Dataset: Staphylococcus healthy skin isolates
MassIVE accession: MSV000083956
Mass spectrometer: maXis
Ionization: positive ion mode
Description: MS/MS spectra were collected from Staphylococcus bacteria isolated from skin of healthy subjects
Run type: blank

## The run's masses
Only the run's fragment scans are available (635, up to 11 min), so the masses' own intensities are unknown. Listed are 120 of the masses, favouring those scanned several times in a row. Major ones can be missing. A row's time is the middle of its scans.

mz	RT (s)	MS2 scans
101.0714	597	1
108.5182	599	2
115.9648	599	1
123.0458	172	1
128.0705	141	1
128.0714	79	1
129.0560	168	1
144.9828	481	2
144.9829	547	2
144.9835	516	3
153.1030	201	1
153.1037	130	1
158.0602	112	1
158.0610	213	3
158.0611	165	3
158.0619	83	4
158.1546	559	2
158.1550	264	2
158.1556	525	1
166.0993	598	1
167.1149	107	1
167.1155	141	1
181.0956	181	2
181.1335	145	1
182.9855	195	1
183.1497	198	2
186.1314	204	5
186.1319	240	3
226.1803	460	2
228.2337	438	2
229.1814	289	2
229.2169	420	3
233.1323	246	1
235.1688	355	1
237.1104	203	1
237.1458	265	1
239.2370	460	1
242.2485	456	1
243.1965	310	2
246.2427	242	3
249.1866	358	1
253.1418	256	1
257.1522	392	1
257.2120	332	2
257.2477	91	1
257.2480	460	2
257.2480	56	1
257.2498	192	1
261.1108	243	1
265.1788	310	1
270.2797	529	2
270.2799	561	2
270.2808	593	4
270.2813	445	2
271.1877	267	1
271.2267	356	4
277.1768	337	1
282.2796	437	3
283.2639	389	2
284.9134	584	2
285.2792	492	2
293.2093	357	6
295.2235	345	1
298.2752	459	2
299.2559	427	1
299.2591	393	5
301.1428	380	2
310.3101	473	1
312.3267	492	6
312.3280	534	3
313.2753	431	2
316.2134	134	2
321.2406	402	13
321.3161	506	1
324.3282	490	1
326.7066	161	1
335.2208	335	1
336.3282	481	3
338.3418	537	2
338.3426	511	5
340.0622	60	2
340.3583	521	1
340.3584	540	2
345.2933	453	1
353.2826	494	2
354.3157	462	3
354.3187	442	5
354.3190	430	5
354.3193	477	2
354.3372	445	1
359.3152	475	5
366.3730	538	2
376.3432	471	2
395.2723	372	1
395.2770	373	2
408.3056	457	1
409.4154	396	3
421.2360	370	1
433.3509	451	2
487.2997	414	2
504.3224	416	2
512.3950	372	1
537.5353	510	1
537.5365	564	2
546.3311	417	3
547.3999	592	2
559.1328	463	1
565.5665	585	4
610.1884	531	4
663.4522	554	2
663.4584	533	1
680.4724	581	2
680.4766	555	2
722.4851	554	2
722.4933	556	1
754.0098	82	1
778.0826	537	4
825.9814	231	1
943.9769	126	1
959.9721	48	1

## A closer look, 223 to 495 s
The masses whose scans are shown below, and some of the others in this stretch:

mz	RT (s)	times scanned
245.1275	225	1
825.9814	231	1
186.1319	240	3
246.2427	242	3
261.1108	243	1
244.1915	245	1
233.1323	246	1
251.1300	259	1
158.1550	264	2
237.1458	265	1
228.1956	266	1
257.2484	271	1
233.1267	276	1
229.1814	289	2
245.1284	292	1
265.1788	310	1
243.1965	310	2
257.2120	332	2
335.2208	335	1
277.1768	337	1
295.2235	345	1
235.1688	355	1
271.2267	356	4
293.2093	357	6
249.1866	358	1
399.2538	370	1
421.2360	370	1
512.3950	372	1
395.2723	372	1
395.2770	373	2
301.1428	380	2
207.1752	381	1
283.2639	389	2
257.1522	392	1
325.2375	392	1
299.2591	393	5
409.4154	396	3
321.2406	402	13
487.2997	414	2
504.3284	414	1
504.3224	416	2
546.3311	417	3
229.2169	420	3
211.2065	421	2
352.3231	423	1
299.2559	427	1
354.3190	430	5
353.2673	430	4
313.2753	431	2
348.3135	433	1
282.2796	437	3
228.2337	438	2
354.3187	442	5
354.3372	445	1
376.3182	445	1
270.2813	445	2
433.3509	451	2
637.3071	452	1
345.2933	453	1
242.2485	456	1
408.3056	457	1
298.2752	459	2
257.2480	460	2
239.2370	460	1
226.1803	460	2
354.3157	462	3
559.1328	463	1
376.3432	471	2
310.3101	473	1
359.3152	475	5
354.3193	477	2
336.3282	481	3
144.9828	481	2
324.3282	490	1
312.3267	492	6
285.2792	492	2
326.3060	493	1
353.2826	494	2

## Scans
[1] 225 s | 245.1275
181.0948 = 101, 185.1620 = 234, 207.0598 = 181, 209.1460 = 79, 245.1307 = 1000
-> Tentative composition C14H17N2O2+.

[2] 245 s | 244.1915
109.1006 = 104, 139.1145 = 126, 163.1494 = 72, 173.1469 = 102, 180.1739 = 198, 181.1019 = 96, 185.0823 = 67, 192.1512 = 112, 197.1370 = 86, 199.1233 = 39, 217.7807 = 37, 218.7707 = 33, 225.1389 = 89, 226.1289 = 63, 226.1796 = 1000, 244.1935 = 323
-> [M+H]+ of C13H25NO3; a weak lead is N-Undecanoylglycine, CCCCCCCCCCC(=O)NCC(=O)O or something close to it.
Peak formulas, by exact mass: 226.1796 C13H24NO2+; 180.1739 C12H22N+; 163.1494 C12H19+; 109.1006 C8H13+

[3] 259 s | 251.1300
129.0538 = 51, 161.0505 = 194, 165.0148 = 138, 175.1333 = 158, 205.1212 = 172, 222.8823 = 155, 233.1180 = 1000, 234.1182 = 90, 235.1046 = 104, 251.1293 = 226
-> Neutral losses: H2O to 233.1180. Tentative formulas, best first: C14H19O4+ 0.63; C11H23O4S+ 0.35. The first would be C14H18O4 as [M+H]+. Assuming C14H19O4+: assigned product ions: 233.1180 C14H17O3+, 205.1212 C13H17O2+, 129.0538 C6H9O3+. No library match.

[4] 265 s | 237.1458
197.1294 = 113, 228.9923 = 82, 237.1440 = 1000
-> Tentative composition C12H22NaO3+. This ion alone may not settle the call.

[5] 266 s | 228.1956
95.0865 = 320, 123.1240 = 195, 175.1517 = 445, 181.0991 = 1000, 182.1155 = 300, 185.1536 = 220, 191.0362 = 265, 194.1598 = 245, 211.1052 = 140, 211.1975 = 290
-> Ion formula C13H26NO2+; adduct and structure open. This scan alone may not settle the call. Much of the strong signal is not assigned to this ion.

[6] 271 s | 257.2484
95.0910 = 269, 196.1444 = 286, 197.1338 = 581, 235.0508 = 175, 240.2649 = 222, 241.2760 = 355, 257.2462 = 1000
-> Tentative composition C16H33O2+. This scan alone may not settle the call.

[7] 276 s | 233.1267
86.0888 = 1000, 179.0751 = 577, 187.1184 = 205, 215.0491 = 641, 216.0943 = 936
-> Tentative composition C11H18N2NaO2+. This ion alone may not settle the call.

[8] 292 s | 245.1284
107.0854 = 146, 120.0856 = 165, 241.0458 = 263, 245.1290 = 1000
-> Tentative composition C14H17N2O2+. This scan alone may not settle the call.

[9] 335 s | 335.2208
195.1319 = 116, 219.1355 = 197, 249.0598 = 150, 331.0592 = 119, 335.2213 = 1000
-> Tentative composition C20H31O4+.

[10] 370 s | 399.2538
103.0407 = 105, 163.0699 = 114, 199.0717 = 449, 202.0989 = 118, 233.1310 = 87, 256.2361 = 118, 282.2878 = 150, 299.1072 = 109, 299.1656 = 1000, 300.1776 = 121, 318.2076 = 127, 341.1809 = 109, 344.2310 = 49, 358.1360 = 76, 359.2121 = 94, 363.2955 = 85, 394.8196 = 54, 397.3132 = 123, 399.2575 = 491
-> Ion formula C18H40O7P+; adduct and structure open. This scan alone may not settle the call. Much of the strong signal is not assigned to this ion.

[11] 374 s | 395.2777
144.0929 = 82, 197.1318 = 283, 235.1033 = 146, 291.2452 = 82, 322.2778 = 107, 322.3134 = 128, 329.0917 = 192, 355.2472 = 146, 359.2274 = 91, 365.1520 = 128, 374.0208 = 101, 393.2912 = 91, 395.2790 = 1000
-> Tentative composition C21H40NaO5+. This ion alone may not settle the call.

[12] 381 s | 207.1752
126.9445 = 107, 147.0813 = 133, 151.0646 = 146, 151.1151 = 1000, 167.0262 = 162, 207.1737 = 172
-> Tentative composition C14H23O+. This scan alone may not settle the call. Much of the strong signal is not assigned to this ion.

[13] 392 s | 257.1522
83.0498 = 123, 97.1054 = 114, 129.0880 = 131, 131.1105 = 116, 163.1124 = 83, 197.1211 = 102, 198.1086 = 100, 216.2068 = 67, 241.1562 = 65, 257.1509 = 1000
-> Tentative composition C17H21O2+. May be an in-source fragment.

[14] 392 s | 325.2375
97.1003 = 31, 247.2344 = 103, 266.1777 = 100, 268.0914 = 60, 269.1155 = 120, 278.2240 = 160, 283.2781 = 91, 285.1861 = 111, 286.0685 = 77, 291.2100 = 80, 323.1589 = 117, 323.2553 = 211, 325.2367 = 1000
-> Tentative composition C17H34NaO4+. This ion alone may not settle the call.

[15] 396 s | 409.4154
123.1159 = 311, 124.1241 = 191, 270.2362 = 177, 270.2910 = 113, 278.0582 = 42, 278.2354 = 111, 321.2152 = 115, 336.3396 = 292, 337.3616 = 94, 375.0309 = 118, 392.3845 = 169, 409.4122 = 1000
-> Tentative formulas, best first: C26H53N2O+ 0.29. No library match.

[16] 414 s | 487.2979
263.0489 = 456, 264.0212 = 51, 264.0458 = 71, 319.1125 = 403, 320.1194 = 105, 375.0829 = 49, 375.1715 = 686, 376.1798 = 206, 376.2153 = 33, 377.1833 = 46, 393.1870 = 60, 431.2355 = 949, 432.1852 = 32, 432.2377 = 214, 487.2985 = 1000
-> [M+H]+ of C29H43O4P; best candidate, uncertain: CC(C)(C)c1cc2c(c(C(C)(C)C)c1)OP(=O)(O)Oc1c(cc(C(C)(C)C)cc1C(C)(C)C)C2. Likely class: Organic phosphoric acids and derivatives.
Possible structures for C29H43O4P [M+H]+ (probability): CC(C)(C)c1cc2c(c(C(C)(C)C)c1)OP(=O)(O)Oc1c(cc(C(C)(C)C)cc1C(C)(C)C)C2 (0.55); COP1(=O)Oc2c(cc(C(C)(C)C)cc2C(C)(C)C)-c2cc(C(C)(C)C)cc(C(C)(C)C)c2O1 (0.03); CC(C)(C)c1cc(C(C)(C)C)c2cc1Cc1cc(c(C(C)(C)C)cc1C(C)(C)C)OP(=O)(O)O2 (0.03); not listed (0.39)
Peak formulas, by exact mass: 487.2985 precursor; 431.2355 C25H36O4P+; 375.1715 C21H28O4P+; 319.1125 C17H20O4P+

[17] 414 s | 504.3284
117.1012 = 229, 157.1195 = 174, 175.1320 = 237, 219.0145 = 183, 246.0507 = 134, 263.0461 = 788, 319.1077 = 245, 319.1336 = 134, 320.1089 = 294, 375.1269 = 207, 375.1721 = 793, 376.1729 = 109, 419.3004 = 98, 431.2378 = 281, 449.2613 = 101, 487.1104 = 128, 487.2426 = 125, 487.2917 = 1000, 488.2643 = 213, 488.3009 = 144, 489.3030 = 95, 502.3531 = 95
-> Appears at about the same time as scan 16, and the two masses fit one molecule, C29H43O4P, as [M+H]+ there and [M+NH4]+ here. So this ion is probably C29H47NO4P+.
Peak formulas, by exact mass: 487.2917 C29H44O4P+; 431.2378 C25H36O4P+; 375.1721 C21H28O4P+; 319.1077 C17H20O4P+

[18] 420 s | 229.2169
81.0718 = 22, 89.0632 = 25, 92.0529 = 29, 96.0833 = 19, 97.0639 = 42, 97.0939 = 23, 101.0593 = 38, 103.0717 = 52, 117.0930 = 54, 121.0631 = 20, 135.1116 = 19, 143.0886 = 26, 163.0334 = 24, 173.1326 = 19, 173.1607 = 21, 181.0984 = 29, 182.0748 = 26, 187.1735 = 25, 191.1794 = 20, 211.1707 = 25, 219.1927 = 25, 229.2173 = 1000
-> Ion formula C14H29O2+; adduct and structure open. This scan alone may not settle the call.

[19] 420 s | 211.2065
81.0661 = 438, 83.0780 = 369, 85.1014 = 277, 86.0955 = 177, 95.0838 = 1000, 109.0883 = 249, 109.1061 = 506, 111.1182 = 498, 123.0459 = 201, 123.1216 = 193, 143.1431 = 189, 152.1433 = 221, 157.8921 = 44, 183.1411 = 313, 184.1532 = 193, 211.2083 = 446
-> Neutral losses: C5H8 to 143.1431. Fragments with one fitting formula: 111.1182 C8H15+, 85.1014 C6H13+. Formula: undetermined. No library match.

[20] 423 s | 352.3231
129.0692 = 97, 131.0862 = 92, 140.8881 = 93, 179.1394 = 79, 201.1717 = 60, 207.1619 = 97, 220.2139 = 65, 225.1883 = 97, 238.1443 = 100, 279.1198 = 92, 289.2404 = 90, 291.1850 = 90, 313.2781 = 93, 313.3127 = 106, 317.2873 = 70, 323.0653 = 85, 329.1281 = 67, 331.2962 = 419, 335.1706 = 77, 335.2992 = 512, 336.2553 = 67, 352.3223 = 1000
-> Tentative composition C22H42NO2+. This scan alone may not settle the call.

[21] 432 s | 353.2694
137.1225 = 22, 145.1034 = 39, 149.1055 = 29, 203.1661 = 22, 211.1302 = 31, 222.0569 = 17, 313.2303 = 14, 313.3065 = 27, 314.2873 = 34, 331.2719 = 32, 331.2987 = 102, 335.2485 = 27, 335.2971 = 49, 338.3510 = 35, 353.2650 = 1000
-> Tentative composition C19H38NaO4+. This ion alone may not settle the call.

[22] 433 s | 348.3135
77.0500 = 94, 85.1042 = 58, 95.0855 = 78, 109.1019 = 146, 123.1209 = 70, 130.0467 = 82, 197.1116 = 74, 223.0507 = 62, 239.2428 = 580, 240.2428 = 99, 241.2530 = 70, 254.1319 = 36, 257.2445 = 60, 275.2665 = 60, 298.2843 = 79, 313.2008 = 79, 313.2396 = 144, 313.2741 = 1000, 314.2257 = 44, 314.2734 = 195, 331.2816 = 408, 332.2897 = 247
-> A weak lead: MG 16:0, C19H38O4, [M+NH4]+.
Peak formulas, by exact mass: 331.2816 C19H39O4+; 313.2741 C19H37O3+; 257.2445 C16H33O2+; 241.2530 C16H33O+; 109.1019 C8H13+; 95.0855 C7H11+

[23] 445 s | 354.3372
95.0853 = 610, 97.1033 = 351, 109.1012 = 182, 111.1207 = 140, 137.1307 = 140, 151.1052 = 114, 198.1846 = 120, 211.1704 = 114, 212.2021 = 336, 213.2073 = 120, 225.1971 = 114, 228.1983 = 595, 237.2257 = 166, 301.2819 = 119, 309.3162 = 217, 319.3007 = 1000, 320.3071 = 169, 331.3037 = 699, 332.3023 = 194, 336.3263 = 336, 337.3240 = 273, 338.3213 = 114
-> Neutral losses: H2O to 336.3263, H2O + NH3 to 319.3007, CH3NO to 309.3162. Formula: undetermined. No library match.

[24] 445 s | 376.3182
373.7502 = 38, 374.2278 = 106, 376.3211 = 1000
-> Tentative composition C22H43NNaO2+. This ion alone may not settle the call.

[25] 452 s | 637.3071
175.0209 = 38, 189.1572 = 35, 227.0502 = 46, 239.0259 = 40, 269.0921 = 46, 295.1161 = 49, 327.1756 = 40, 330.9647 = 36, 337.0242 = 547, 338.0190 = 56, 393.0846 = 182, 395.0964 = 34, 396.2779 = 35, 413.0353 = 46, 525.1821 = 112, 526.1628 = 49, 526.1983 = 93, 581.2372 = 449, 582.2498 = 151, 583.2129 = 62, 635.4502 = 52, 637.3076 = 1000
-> Formula: undetermined. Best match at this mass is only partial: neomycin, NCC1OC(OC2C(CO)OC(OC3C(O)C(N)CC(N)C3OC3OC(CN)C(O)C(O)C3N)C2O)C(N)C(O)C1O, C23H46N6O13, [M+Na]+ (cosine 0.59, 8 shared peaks).

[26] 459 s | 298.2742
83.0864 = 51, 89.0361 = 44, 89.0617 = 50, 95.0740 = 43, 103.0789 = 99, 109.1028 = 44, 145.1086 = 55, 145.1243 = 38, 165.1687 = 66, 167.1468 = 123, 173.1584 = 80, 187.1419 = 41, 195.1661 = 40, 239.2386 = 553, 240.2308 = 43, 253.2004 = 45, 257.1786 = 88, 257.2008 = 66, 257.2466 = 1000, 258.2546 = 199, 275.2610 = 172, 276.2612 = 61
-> Ion formula C18H36NO2+; adduct and structure open.
Peak formulas, by exact mass: 257.2466 C16H33O2+; 240.2308 C15H30NO+; 239.2386 C16H31O+; 109.1028 C8H13+; 83.0864 C6H11+

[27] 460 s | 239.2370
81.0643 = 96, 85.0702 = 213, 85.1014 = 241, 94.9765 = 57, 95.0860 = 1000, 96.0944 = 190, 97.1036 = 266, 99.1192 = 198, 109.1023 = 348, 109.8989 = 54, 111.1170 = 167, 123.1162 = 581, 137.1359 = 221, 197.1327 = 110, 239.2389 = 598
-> Ion formula C16H31O+; adduct and structure open.
Peak formulas, by exact mass: 239.2389 precursor; 123.1162 C9H15+; 111.1170 C8H15+; 109.1023 C8H13+; 95.0860 C7H11+; 85.1014 C6H13+

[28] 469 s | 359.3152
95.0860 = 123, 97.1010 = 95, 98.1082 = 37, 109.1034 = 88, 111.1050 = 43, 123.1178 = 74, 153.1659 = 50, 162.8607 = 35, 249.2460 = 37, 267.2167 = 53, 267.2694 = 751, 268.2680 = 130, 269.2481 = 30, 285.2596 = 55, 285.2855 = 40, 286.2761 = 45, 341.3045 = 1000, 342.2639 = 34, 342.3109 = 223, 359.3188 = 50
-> Ion formula C21H43O4+; adduct and structure open. Likely class: Glycerolipids.
Peak formulas, by exact mass: 359.3188 precursor; 341.3045 C21H41O3+; 267.2694 C18H35O+; 123.1178 C9H15+; 97.1010 C7H13+; 95.0860 C7H11+

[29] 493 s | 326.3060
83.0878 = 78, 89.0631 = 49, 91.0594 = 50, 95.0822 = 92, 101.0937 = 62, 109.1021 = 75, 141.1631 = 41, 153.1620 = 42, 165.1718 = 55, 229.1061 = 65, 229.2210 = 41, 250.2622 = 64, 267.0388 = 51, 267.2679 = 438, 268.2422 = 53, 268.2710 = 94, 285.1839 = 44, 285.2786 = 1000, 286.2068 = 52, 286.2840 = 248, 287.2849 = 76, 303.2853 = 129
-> Ion formula C20H40NO2+; adduct and structure open.
Peak formulas, by exact mass: 285.2786 C18H37O2+; 267.2679 C18H35O+; 153.1620 C11H21+; 141.1631 C10H21+; 109.1021 C8H13+

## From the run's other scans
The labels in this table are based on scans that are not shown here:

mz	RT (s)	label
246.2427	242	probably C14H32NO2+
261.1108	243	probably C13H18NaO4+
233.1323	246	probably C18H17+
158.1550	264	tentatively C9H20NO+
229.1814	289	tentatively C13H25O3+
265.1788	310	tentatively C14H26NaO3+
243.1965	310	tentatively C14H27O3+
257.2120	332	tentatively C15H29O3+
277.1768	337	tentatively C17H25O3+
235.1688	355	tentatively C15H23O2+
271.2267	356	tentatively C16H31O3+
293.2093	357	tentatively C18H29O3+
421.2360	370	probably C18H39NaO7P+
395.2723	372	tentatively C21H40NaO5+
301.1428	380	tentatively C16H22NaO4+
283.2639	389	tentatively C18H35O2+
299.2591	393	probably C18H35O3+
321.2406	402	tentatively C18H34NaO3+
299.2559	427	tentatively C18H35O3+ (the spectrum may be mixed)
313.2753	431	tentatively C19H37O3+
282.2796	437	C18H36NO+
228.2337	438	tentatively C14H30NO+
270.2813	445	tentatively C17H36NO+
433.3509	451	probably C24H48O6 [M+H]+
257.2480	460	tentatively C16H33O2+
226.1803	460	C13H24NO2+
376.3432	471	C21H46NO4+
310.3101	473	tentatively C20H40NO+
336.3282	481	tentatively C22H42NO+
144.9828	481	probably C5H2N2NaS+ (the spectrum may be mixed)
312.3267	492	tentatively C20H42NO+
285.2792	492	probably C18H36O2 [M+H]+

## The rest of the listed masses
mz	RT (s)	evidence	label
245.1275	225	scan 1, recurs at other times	tentatively C14H17N2O2+ (perhaps background, or a peak's tail)
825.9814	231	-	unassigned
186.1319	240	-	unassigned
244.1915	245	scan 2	tentatively N-Undecanoylglycine or an isomer, C13H25NO3 [M+H]+
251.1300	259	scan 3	unassigned
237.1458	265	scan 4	tentatively C12H22NaO3+
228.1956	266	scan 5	probably C13H26NO2+ (the spectrum may be mixed)
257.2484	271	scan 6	tentatively C16H33O2+
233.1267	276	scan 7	tentatively C11H18N2NaO2+
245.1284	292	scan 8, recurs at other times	tentatively C14H17N2O2+ (perhaps background, or a peak's tail)
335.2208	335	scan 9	tentatively C20H31O4+
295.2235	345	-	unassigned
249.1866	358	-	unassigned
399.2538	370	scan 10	probably C18H40O7P+ (the spectrum may be mixed)
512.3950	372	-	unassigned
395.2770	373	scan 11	tentatively C21H40NaO5+
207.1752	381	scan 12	tentatively C14H23O+ (the spectrum may be mixed)
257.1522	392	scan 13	tentatively C17H21O2+
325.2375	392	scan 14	tentatively C17H34NaO4+
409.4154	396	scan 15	unassigned
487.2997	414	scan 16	tentatively CC(C)(C)c1cc2c(c(C(C)(C)C)c1)OP(=O)(O)Oc1c(cc(C(C)(C)C)cc1C(C)(C)C)C2, C29H43O4P [M+H]+, usually a lab contaminant
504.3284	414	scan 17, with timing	probably [M+NH4]+ of the molecule that gives 487.2997 (C29H43O4P), usually a lab contaminant
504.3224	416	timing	probably [M+NH4]+ of the molecule that gives 487.2997 (C29H43O4P), usually a lab contaminant
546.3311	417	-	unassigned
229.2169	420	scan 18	probably C14H29O2+
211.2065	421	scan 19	unassigned
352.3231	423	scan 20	tentatively C22H42NO2+
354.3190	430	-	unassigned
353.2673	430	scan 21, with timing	probably [M+Na]+ of the molecule that gives 348.3135 (tentatively MG 16:0)
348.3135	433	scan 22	tentatively MG 16:0, C19H38O4 [M+NH4]+
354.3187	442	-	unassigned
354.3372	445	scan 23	unassigned
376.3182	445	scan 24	tentatively C22H43NNaO2+
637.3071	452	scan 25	unassigned
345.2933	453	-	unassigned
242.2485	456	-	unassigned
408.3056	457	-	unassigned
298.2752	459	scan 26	C18H36NO2+
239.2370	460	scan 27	C16H31O+
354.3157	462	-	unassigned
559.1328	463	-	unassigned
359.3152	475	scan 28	C21H43O4+
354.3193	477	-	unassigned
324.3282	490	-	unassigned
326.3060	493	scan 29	C20H40NO2+
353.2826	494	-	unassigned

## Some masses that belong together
- At 414 s, 3 masses probably come from one molecule, tentatively CC(C)(C)c1cc2c(c(C(C)(C)C)c1)OP(=O)(O)Oc1c(cc(C(C)(C)C)cc1C(C)(C)C)C2 (C29H43O4P), usually a lab contaminant: 487.2997 [M+H]+, 504.3224 [M+NH4]+ and 504.3284 [M+NH4]+.
- At 433 s, 2 masses probably come from one molecule, tentatively MG 16:0 (C19H38O4): 348.3135 [M+NH4]+ and 353.2673 [M+Na]+.